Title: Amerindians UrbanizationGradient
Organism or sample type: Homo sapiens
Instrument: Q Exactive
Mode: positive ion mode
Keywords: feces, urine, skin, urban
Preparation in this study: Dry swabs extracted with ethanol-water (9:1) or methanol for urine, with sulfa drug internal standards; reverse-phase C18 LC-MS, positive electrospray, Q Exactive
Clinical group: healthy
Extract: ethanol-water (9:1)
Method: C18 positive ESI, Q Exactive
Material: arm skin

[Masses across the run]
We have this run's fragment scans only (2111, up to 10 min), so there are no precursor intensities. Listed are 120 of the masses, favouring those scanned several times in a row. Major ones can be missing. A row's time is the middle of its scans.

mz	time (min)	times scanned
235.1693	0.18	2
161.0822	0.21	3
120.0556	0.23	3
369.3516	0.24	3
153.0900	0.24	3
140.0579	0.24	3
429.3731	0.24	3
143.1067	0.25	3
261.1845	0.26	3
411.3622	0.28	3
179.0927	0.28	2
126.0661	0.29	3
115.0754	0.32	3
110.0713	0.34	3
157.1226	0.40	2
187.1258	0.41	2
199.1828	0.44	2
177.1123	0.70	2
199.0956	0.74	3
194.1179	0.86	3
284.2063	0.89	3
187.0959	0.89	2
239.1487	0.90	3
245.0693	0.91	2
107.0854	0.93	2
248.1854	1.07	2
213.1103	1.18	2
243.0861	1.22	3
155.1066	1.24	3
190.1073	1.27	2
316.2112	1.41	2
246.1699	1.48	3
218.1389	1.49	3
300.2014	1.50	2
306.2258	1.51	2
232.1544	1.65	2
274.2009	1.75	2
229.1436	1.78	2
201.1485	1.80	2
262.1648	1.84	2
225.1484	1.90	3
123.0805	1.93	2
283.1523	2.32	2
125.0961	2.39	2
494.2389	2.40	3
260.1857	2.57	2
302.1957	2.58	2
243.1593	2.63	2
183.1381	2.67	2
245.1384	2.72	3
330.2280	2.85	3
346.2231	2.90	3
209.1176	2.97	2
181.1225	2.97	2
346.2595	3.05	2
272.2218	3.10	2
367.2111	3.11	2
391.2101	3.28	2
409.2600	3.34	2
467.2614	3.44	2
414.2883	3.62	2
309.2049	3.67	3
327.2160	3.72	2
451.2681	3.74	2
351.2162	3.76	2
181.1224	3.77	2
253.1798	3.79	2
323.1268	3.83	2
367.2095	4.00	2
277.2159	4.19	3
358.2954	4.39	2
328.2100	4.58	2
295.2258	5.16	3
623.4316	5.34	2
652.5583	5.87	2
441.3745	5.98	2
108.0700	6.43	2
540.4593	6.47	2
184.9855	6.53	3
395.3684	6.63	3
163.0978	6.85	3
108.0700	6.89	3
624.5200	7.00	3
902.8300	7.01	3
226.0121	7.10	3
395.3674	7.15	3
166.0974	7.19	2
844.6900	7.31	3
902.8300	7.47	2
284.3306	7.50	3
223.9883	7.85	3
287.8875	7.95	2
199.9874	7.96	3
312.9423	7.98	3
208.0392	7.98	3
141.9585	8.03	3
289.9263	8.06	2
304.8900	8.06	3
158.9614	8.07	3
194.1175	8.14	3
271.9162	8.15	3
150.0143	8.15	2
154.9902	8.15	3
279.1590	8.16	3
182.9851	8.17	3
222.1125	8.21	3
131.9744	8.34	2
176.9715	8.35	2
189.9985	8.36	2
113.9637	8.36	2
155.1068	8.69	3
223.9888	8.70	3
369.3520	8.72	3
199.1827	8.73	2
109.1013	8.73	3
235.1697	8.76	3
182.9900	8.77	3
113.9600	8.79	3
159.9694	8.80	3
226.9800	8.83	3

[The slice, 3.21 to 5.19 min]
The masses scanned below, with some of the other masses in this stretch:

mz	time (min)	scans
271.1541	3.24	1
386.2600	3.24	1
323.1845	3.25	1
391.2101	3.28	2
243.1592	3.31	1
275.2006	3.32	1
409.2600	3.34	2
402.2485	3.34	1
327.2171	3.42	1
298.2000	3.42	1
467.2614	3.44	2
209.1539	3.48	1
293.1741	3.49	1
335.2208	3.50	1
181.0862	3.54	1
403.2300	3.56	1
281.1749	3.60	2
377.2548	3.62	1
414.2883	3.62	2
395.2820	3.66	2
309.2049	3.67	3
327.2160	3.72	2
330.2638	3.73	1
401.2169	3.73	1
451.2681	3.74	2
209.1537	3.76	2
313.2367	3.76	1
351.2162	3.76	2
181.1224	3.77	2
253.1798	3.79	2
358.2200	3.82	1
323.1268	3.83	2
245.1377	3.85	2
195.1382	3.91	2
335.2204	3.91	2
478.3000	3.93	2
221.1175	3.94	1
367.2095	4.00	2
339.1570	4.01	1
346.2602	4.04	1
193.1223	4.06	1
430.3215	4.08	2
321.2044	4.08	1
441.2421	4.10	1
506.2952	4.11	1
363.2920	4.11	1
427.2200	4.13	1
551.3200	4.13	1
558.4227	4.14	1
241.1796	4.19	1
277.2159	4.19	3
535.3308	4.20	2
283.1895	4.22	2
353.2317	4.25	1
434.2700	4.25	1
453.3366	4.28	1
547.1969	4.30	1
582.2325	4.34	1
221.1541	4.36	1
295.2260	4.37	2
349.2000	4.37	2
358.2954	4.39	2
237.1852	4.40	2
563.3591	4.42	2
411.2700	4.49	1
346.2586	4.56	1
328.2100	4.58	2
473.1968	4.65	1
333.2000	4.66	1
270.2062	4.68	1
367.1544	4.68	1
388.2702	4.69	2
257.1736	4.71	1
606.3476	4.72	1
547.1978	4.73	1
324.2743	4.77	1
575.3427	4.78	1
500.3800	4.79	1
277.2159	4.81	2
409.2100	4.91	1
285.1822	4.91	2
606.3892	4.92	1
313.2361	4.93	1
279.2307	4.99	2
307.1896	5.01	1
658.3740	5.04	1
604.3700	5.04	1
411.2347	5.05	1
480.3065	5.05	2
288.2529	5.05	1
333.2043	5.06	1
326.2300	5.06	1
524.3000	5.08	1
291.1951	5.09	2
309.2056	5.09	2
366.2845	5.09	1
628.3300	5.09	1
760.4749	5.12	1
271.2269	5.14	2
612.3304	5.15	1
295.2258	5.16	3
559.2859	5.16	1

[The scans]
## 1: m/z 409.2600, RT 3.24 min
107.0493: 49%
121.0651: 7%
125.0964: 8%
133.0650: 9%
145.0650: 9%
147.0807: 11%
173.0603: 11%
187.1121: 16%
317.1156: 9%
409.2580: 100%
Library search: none. Ranked ion formulas (unconfirmed): C23H37O6+, score 0.14.

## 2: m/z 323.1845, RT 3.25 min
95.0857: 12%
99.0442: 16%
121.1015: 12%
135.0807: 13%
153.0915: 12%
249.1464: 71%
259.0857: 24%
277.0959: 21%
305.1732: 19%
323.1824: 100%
Best ion formula, uncertain: C16H28NaO5+. A better scan would help confirm this.
Assigned peaks: 323.1824 = precursor; 305.1732 = C16H26NaO4+ loss of H2O; 249.1464 = C13H22NaO3+ loss of C3H6O2; 153.0915 = C9H13O2+ loss of C7H15NaO3; 135.0807 = C9H11O+; 99.0442 = C5H7O2+; 95.0857 = C7H11+

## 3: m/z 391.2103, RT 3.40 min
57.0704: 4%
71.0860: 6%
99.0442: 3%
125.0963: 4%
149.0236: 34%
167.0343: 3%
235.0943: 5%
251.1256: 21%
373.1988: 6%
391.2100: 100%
C20H32NaO6+; most likely C20H32O6 as [M+Na]+. No structure assigned.
Assigned peaks: 391.2100 = precursor; 373.1988 = C20H30NaO5+ loss of H2O; 251.1256 = C12H20NaO4+ loss of C8H12O2; 235.0943 = C11H16NaO4+ loss of C9H16O2; 167.0343 = C8H7O4+; 149.0236 = C8H5O3+; 99.0442 = C5H7O2+; 71.0860 = C5H11+; 57.0704 = C4H9+

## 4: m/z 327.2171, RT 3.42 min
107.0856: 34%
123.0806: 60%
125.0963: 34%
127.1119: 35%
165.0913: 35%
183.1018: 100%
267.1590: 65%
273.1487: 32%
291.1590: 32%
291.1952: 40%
C18H31O5+; most likely C18H30O5 as [M+H]+. No structure assigned.
Assigned peaks: 291.1952 = C18H27O3+ loss of 2 H2O; 267.1590 = C15H23O4+ loss of C3H8O; 183.1018 = C10H15O3+ loss of C8H16O2; 165.0913 = C10H13O2+ loss of C8H18O3; 127.1119 = C8H15O+; 107.0856 = C8H11+

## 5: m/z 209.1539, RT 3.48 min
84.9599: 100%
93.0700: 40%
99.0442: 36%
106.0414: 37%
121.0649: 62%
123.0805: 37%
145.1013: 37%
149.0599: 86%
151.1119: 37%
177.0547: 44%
C13H21O2+; most likely C13H20O2 as [M+H]+. No structure assigned.
Assigned peaks: 151.1119 = C10H15O+ loss of C3H6O; 145.1013 = C11H13+; 121.0649 = C8H9O+ loss of C5H12O; 106.0414 = C7H6O+•; 99.0442 = C5H7O2+ loss of C8H14; 93.0700 = C7H9+ loss of C6H12O2

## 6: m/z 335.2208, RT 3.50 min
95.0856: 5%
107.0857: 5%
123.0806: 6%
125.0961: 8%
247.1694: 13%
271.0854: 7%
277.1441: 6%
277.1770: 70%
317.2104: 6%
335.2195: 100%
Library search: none. No formula scored well. By mass alone: 107.0857 C8H11+, 95.0856 C7H11+.

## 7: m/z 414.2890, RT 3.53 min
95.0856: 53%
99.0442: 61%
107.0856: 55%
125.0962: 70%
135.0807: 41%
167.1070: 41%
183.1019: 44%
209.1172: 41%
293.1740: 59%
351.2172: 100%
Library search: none. No formula scored well. By mass alone: 107.0856 C8H11+, 95.0856 C7H11+.

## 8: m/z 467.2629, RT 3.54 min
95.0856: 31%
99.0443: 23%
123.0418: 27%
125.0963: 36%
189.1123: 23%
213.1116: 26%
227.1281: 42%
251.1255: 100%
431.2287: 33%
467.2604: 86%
C23H40NaO8+; most likely C23H40O8 as [M+Na]+. No structure assigned. A better scan would help confirm this.
Assigned peaks: 467.2604 = precursor; 251.1255 = C12H20NaO4+; 227.1281 = C12H19O4+; 213.1116 = C11H17O4+; 189.1123 = C9H17O4+; 123.0418 = C5H8NaO2+; 99.0443 = C5H7O2+; 95.0856 = C7H11+

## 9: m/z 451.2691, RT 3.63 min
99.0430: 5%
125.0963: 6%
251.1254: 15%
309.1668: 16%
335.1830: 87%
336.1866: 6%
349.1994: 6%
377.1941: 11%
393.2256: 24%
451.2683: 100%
Best ion formula, uncertain: C25H39O7+. A better scan would help confirm this.

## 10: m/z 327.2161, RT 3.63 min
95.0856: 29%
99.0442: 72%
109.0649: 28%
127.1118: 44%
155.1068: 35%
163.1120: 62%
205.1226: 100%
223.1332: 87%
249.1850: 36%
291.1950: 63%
Ion formula C18H31O5+; adduct and structure open.
Assigned peaks: 291.1950 = C18H27O3+ loss of 2 H2O; 249.1850 = C16H25O2+ loss of C2H6O3; 223.1332 = C13H19O3+ loss of C5H12O2; 163.1120 = C11H15O+ loss of C7H16O4; 155.1068 = C9H15O2+ loss of C9H16O3; 127.1118 = C8H15O+; 109.0649 = C7H9O+; 99.0442 = C5H7O2+; 95.0856 = C7H11+

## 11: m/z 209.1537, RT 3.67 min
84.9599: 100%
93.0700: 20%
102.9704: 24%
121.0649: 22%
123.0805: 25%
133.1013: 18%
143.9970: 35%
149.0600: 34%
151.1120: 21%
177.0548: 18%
C13H21O2+; most likely C13H20O2 as [M+H]+. No structure assigned.
Assigned peaks: 151.1120 = C10H15O+ loss of C3H6O; 121.0649 = C8H9O+ loss of C5H12O; 93.0700 = C7H9+ loss of C6H12O2

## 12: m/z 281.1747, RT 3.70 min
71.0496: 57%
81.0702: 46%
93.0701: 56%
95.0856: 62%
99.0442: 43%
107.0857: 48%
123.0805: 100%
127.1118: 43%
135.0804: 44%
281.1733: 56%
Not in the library, but it fragments like Jasmonic acid (CCC=CCC1C(=O)CCC1CC(=O)O) offset by +70.0419 = +C4H6O. Ion C16H25O4+, neutral C16H24O4. The scaffold is a hypothesis.
Assigned peaks: 281.1733 = precursor; 135.0804 = C9H11O+ loss of C7H14O3; 127.1118 = C8H15O+ loss of C8H10O3; 107.0857 = C8H11+ loss of C8H14O4; 99.0442 = C5H7O2+ loss of C11H18O2; 95.0856 = C7H11+ loss of C9H14O4; 93.0701 = C7H9+ loss of C9H16O4; 81.0702 = C6H9+; 71.0496 = C4H7O+

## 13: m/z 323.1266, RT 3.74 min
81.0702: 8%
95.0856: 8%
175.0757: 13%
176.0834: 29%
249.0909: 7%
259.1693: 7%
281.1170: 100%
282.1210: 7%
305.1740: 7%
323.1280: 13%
Ion formula C20H19O4+; adduct and structure open.
Assigned peaks: 323.1280 = precursor; 281.1170 = C18H17O3+ loss of C2H2O; 249.0909 = C17H13O2+ loss of C3H6O2; 176.0834 = C11H12O2+•; 175.0757 = C11H11O2+ loss of C9H8O2; 95.0856 = C7H11+; 81.0702 = C6H9+

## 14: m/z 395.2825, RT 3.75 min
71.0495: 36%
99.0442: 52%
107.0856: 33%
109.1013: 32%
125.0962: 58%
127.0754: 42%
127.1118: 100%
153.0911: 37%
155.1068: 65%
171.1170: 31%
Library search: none. Ranked ion formulas (unconfirmed): C20H43O5S+, score 0.18; C22H40N2O2P+, score 0.10. By mass alone: 171.1170 C13H15+, 109.1013 C8H13+, 107.0856 C8H11+, 71.0495 C4H7O+.

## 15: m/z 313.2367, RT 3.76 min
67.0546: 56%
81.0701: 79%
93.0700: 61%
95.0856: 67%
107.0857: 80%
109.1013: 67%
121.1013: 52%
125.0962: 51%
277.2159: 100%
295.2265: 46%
Level 3: related to FA 18:3;O, with +H2O (+18.0106 Da). That gives C18H33O4+. Most simply water added: a hydrated form, or a less dehydrated ion of the same compound, position undetermined. The scaffold is a hypothesis.
Assigned peaks: 295.2265 = C18H31O3+ loss of H2O; 277.2159 = C18H29O2+ loss of 2 H2O; 109.1013 = C8H13+; 107.0857 = C8H11+; 95.0856 = C7H11+; 93.0700 = C7H9+; 81.0701 = C6H9+; 67.0546 = C5H7+

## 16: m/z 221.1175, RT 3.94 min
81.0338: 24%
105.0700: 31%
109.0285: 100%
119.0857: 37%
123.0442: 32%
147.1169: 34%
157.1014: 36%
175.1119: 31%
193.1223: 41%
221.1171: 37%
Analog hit: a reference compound | C=C(C(=O)O)C1CCC2(C)CCCC(=C)C2C1O | [M+H]+ | delta -30.0470 | -C2H6. Formula C13H16O3, [M+H]+. The link is tentative.
Assigned peaks: 221.1171 = precursor; 157.1014 = C12H13+ loss of CH2O2 + H2O; 147.1169 = C11H15+ loss of C2H2O3; 123.0442 = C7H7O2+ loss of C6H10O; 119.0857 = C9H11+ loss of C4H6O3; 109.0285 = C6H5O2+ loss of C7H12O; 105.0700 = C8H9+ loss of C5H8O3; 81.0338 = C5H5O+ loss of C8H12O2

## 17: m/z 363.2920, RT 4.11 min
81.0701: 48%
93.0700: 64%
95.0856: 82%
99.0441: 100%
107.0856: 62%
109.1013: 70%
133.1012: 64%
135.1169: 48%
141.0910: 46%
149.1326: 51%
Best ion formula, uncertain: C23H39O3+.
Assigned peaks: 149.1326 = C11H17+; 141.0910 = C8H13O2+; 135.1169 = C10H15+; 109.1013 = C8H13+; 107.0856 = C8H11+; 99.0441 = C5H7O2+; 95.0856 = C7H11+; 93.0700 = C7H9+; 81.0701 = C6H9+

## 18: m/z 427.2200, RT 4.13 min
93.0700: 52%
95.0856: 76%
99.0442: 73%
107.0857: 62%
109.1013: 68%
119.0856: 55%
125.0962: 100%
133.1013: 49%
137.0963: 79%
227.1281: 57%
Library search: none. No formula scored well. By mass alone: 119.0856 C9H11+, 109.1013 C8H13+, 107.0857 C8H11+, 95.0856 C7H11+, 93.0700 C7H9+.

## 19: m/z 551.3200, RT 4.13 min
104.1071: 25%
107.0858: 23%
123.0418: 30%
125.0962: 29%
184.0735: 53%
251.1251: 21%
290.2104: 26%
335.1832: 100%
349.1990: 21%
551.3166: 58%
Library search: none. No formula scored well. By mass alone: 107.0858 C8H11+, 104.1071 C5H14NO+.

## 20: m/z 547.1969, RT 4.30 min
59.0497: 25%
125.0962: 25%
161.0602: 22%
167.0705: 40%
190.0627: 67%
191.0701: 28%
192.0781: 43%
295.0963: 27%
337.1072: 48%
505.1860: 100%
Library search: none. Ranked ion formulas (unconfirmed): C31H31O9+, score 0.20. Mass differences fit C2H2O to 505.1860. By mass alone: 59.0497 C3H7O+.

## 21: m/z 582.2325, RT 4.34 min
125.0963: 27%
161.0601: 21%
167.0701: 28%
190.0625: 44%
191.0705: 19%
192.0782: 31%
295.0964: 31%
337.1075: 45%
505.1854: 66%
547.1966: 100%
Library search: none. Ranked ion formulas (unconfirmed): C31H36NO10+, score 0.15. Mass differences fit H2O + NH3 to 547.1966.

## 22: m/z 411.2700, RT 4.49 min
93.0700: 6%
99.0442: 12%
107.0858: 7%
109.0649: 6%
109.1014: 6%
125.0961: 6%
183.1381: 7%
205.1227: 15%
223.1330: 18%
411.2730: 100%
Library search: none. No formula scored well. By mass alone: 109.1014 C8H13+, 107.0858 C8H11+, 93.0700 C7H9+.

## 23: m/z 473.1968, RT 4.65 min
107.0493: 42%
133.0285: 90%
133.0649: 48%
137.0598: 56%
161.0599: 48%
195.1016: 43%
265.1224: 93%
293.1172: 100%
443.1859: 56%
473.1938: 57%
Best ion formula, uncertain: C29H29O6+.
Assigned peaks: 473.1938 = precursor; 443.1859 = C28H27O5+ loss of CH2O; 293.1172 = C19H17O3+ loss of C10H12O3; 265.1224 = C18H17O2+; 195.1016 = C11H15O3+; 161.0599 = C10H9O2+; 137.0598 = C8H9O2+; 133.0649 = C9H9O+; 133.0285 = C8H5O2+; 107.0493 = C7H7O+

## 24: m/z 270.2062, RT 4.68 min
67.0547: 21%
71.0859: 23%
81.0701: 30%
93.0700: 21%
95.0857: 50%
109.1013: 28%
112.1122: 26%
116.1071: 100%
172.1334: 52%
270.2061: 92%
C15H28NO3+; most likely C15H27NO3 as [M+H]+. No structure assigned.
Assigned peaks: 270.2061 = precursor; 172.1334 = C9H18NO2+ loss of C6H10O; 116.1071 = C6H14NO+ loss of C9H14O2; 112.1122 = C7H14N+ loss of C8H14O3; 109.1013 = C8H13+ loss of C7H15NO3; 95.0857 = C7H11+ loss of C8H17NO3; 93.0700 = C7H9+ loss of C8H19NO3; 81.0701 = C6H9+ loss of C9H19NO3; 71.0859 = C5H11+ loss of C10H17NO3; 67.0547 = C5H7+

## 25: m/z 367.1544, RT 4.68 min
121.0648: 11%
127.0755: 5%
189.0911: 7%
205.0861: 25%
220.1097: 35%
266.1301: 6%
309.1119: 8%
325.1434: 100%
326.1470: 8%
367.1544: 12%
Best ion formula, uncertain: C22H23O5+.
Assigned peaks: 367.1544 = precursor; 325.1434 = C20H21O4+ loss of C2H2O; 309.1119 = C19H17O4+ loss of C3H6O; 220.1097 = C13H16O3+•; 205.0861 = C12H13O3+ loss of C10H10O2; 189.0911 = C12H13O2+ loss of C10H10O3; 127.0755 = C7H11O2+; 121.0648 = C8H9O+

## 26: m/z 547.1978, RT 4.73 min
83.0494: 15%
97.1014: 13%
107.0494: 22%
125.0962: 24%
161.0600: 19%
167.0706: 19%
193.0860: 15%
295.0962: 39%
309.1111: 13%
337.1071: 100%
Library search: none. No formula scored well. By mass alone: 97.1014 C7H13+.

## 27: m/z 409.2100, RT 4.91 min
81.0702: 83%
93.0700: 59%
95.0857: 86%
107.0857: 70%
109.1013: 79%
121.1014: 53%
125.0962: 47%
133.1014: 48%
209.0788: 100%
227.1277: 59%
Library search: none. No formula scored well. By mass alone: 109.1013 C8H13+, 107.0857 C8H11+, 95.0857 C7H11+, 93.0700 C7H9+, 81.0702 C6H9+.

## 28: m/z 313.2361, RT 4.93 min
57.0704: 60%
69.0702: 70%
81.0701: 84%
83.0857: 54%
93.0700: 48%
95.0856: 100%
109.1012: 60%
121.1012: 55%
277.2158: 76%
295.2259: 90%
Level 3: related to FA 18:2, with +O2 (+31.9898 Da). That gives C18H32O4 ([M+H]+). Likely change: two more oxygens. The formula is firmer than the structure.
Assigned peaks: 295.2259 = C18H31O3+ loss of H2O; 277.2158 = C18H29O2+ loss of 2 H2O; 109.1012 = C8H13+; 95.0856 = C7H11+; 93.0700 = C7H9+; 83.0857 = C6H11+; 81.0701 = C6H9+; 69.0702 = C5H9+; 57.0704 = C4H9+

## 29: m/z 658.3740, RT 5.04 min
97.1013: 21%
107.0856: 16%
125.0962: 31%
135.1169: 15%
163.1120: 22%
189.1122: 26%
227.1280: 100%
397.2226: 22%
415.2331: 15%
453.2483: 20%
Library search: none. No formula scored well. By mass alone: 135.1169 C10H15+, 107.0856 C8H11+, 97.1013 C7H13+.

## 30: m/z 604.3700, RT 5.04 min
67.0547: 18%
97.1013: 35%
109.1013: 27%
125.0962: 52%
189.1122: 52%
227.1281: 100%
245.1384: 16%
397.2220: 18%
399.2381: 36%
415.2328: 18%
Best ion formula, uncertain: C30H54NO11+.
Assigned peaks: 415.2328 = C21H35O8+ loss of C9H19NO3; 399.2381 = C21H35O7+; 397.2220 = C21H33O7+; 245.1384 = C12H21O5+; 227.1281 = C12H19O4+; 189.1122 = C9H17O4+; 109.1013 = C8H13+; 97.1013 = C7H13+; 67.0547 = C5H7+

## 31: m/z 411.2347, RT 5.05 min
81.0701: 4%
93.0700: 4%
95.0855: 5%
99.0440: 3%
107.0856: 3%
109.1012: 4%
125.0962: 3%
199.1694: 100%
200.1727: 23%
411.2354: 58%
C20H36NaO7+; most likely C20H36O7 as [M+Na]+. No structure assigned. A better scan would help confirm this.
Assigned peaks: 411.2354 = precursor; 199.1694 = C12H23O2+; 95.0855 = C7H11+; 93.0700 = C7H9+

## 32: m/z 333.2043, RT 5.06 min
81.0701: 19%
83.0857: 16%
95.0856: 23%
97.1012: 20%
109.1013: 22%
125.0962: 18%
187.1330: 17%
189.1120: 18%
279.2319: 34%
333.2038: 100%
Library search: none. No formula scored well. By mass alone: 109.1013 C8H13+, 97.1012 C7H13+, 95.0856 C7H11+, 83.0857 C6H11+, 81.0701 C6H9+.

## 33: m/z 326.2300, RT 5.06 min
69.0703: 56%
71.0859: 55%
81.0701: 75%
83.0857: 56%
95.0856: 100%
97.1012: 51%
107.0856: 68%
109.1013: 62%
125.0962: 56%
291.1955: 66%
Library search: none. No formula scored well. By mass alone: 109.1013 C8H13+, 107.0856 C8H11+, 97.1012 C7H13+, 95.0856 C7H11+, 83.0857 C6H11+, 81.0701 C6H9+, 71.0859 C5H11+, 69.0703 C5H9+.

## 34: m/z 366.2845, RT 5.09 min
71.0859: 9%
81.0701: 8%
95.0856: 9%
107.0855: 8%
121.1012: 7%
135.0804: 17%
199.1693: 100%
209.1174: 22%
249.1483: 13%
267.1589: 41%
Tentatively 2-[2-[2-(2-hydroxyethoxy)ethoxy]ethoxy]ethyl decanoate, CCCCCCCCCC(=O)OCCOCCOCCOCCO or a related isomer (C18H36O6, [M+NH4]+). Likely class: Fatty Acyls.
Possible structures for C18H36O6 [M+NH4]+ (probability): 2-[2-[2-(2-hydroxyethoxy)ethoxy]ethoxy]ethyl decanoate, CCCCCCCCCC(=O)OCCOCCOCCOCCO: 35%; something else: 65%
Assigned peaks: 199.1693 = C12H23O2+; 135.0804 = C9H11O+; 107.0855 = C8H11+; 95.0856 = C7H11+; 81.0701 = C6H9+; 71.0859 = C5H11+

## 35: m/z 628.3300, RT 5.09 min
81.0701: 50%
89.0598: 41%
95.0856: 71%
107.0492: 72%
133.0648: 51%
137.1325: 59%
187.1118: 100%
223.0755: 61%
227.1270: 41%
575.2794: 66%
C38H46NO7+; most likely C38H42O7 as [M+NH4]+. No structure assigned. A better scan would help confirm this.
Assigned peaks: 575.2794 = C38H39O5+ loss of 2 H2O + NH3; 227.1270 = C12H19O4+; 223.0755 = C15H11O2+; 187.1118 = C13H15O+; 137.1325 = C10H17+; 133.0648 = C9H9O+; 107.0492 = C7H7O+; 95.0856 = C7H11+; 81.0701 = C6H9+

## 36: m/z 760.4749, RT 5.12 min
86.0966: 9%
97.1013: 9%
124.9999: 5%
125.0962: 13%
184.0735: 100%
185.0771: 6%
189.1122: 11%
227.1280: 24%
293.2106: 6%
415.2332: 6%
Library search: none. No formula scored well. By mass alone: 97.1013 C7H13+, 86.0966 C5H12N+.

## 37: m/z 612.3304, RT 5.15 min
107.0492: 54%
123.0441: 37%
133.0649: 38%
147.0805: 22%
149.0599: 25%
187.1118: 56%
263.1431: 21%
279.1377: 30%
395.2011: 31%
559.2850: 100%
C38H46NO6+; most likely C38H42O6 as [M+NH4]+. No structure assigned.
Assigned peaks: 559.2850 = C38H39O4+ loss of 2 H2O + NH3; 395.2011 = C28H27O2+; 279.1377 = C19H19O2+; 263.1431 = C19H19O+; 187.1118 = C13H15O+; 149.0599 = C9H9O2+; 147.0805 = C10H11O+; 133.0649 = C9H9O+; 123.0441 = C7H7O2+; 107.0492 = C7H7O+

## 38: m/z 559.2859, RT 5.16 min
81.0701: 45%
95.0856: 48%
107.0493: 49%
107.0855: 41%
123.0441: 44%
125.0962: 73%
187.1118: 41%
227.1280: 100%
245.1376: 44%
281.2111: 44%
Elutes with scan 37, and together they fit one molecule, C38H42O6, as [M+NH4]+ there and [M+H-2H2O]+ here. From this scan alone: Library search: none. Ranked ion formulas (unconfirmed): C38H39O4+, score 0.16. By mass alone: 107.0855 C8H11+, 95.0856 C7H11+, 81.0701 C6H9+.

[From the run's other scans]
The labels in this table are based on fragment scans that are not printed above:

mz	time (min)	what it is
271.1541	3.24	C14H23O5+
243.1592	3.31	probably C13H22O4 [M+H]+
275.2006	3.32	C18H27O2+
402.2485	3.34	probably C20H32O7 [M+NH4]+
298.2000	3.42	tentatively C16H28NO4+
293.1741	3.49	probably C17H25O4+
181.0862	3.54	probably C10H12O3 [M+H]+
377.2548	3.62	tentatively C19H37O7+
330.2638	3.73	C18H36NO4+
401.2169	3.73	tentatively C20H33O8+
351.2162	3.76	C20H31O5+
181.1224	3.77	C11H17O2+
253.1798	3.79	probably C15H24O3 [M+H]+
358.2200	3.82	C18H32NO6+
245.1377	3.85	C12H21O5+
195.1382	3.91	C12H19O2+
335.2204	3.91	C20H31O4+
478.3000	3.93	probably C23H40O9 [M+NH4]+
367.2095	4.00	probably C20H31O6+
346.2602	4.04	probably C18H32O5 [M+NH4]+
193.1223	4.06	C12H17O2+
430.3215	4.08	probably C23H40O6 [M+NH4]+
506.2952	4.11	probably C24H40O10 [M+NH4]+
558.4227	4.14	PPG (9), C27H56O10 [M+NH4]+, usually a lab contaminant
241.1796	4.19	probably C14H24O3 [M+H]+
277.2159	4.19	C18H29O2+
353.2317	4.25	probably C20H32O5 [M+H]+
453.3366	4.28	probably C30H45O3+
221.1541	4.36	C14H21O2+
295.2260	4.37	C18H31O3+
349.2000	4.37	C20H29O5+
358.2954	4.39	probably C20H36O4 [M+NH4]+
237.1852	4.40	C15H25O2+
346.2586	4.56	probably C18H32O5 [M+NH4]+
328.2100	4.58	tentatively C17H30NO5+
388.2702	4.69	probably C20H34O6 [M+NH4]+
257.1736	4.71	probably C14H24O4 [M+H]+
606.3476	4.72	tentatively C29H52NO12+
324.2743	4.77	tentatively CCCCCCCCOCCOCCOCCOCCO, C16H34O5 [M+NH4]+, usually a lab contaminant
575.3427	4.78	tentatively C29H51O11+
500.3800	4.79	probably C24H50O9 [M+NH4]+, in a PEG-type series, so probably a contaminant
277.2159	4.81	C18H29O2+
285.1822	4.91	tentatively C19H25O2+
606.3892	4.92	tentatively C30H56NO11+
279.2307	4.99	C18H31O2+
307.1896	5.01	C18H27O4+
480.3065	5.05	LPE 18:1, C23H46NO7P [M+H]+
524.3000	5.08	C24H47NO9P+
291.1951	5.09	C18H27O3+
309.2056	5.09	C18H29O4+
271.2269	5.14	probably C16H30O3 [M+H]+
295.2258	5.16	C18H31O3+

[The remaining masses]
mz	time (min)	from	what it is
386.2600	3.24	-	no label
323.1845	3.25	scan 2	tentatively C16H28NaO5+
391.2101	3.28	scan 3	probably C20H32O6 [M+Na]+
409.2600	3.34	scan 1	no label
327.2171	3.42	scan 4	probably C18H30O5 [M+H]+
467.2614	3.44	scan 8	probably C23H40O8 [M+Na]+
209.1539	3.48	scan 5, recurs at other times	probably C13H20O2 [M+H]+ (perhaps background, or a peak's tail)
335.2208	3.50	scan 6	no label
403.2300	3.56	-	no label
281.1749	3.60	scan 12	C16H25O4+
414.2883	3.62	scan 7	no label
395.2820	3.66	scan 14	no label
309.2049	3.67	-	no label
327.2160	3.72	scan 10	C18H31O5+
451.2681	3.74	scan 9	tentatively C25H39O7+
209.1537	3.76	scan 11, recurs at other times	probably C13H20O2 [M+H]+ (perhaps background, or a peak's tail)
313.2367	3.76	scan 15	C18H33O4+
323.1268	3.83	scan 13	C20H19O4+
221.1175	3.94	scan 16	probably C13H16O3 [M+H]+
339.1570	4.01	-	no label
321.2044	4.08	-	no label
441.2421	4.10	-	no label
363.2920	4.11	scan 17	tentatively C23H39O3+
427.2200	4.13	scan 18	no label
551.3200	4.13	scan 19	no label
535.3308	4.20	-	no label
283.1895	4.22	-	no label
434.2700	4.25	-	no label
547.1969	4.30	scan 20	no label
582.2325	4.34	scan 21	no label
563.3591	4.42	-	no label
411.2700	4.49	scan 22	no label
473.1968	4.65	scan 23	tentatively C29H29O6+
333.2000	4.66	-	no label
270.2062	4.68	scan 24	probably C15H27NO3 [M+H]+
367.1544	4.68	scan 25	tentatively C22H23O5+
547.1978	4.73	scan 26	no label
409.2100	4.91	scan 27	no label
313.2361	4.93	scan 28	probably C18H32O4 [M+H]+
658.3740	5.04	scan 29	no label
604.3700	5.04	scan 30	tentatively C30H54NO11+
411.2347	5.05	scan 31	probably C20H36O7 [M+Na]+
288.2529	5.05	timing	probably [M+NH4]+ of the molecule that gives 271.2269 (C16H30O3)
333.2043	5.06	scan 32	no label
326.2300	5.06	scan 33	no label
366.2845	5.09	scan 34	tentatively 2-[2-[2-(2-hydroxyethoxy)ethoxy]ethoxy]ethyl decanoate or an isomer, C18H36O6 [M+NH4]+, usually a lab contaminant
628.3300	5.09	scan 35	probably C38H42O7 [M+NH4]+
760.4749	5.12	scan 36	no label
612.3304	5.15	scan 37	probably C38H42O6 [M+NH4]+
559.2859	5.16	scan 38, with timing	probably [M+H-2H2O]+ of the molecule that gives 612.3304 (C38H42O6)

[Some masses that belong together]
- At 5.14 min, 2 masses probably come from one molecule, C16H30O3: 271.2269 [M+H]+ and 288.2529 [M+NH4]+.
- At 5.15 min, 2 masses probably come from one molecule, C38H42O6: 612.3304 [M+NH4]+ and 559.2859 [M+H-2H2O]+.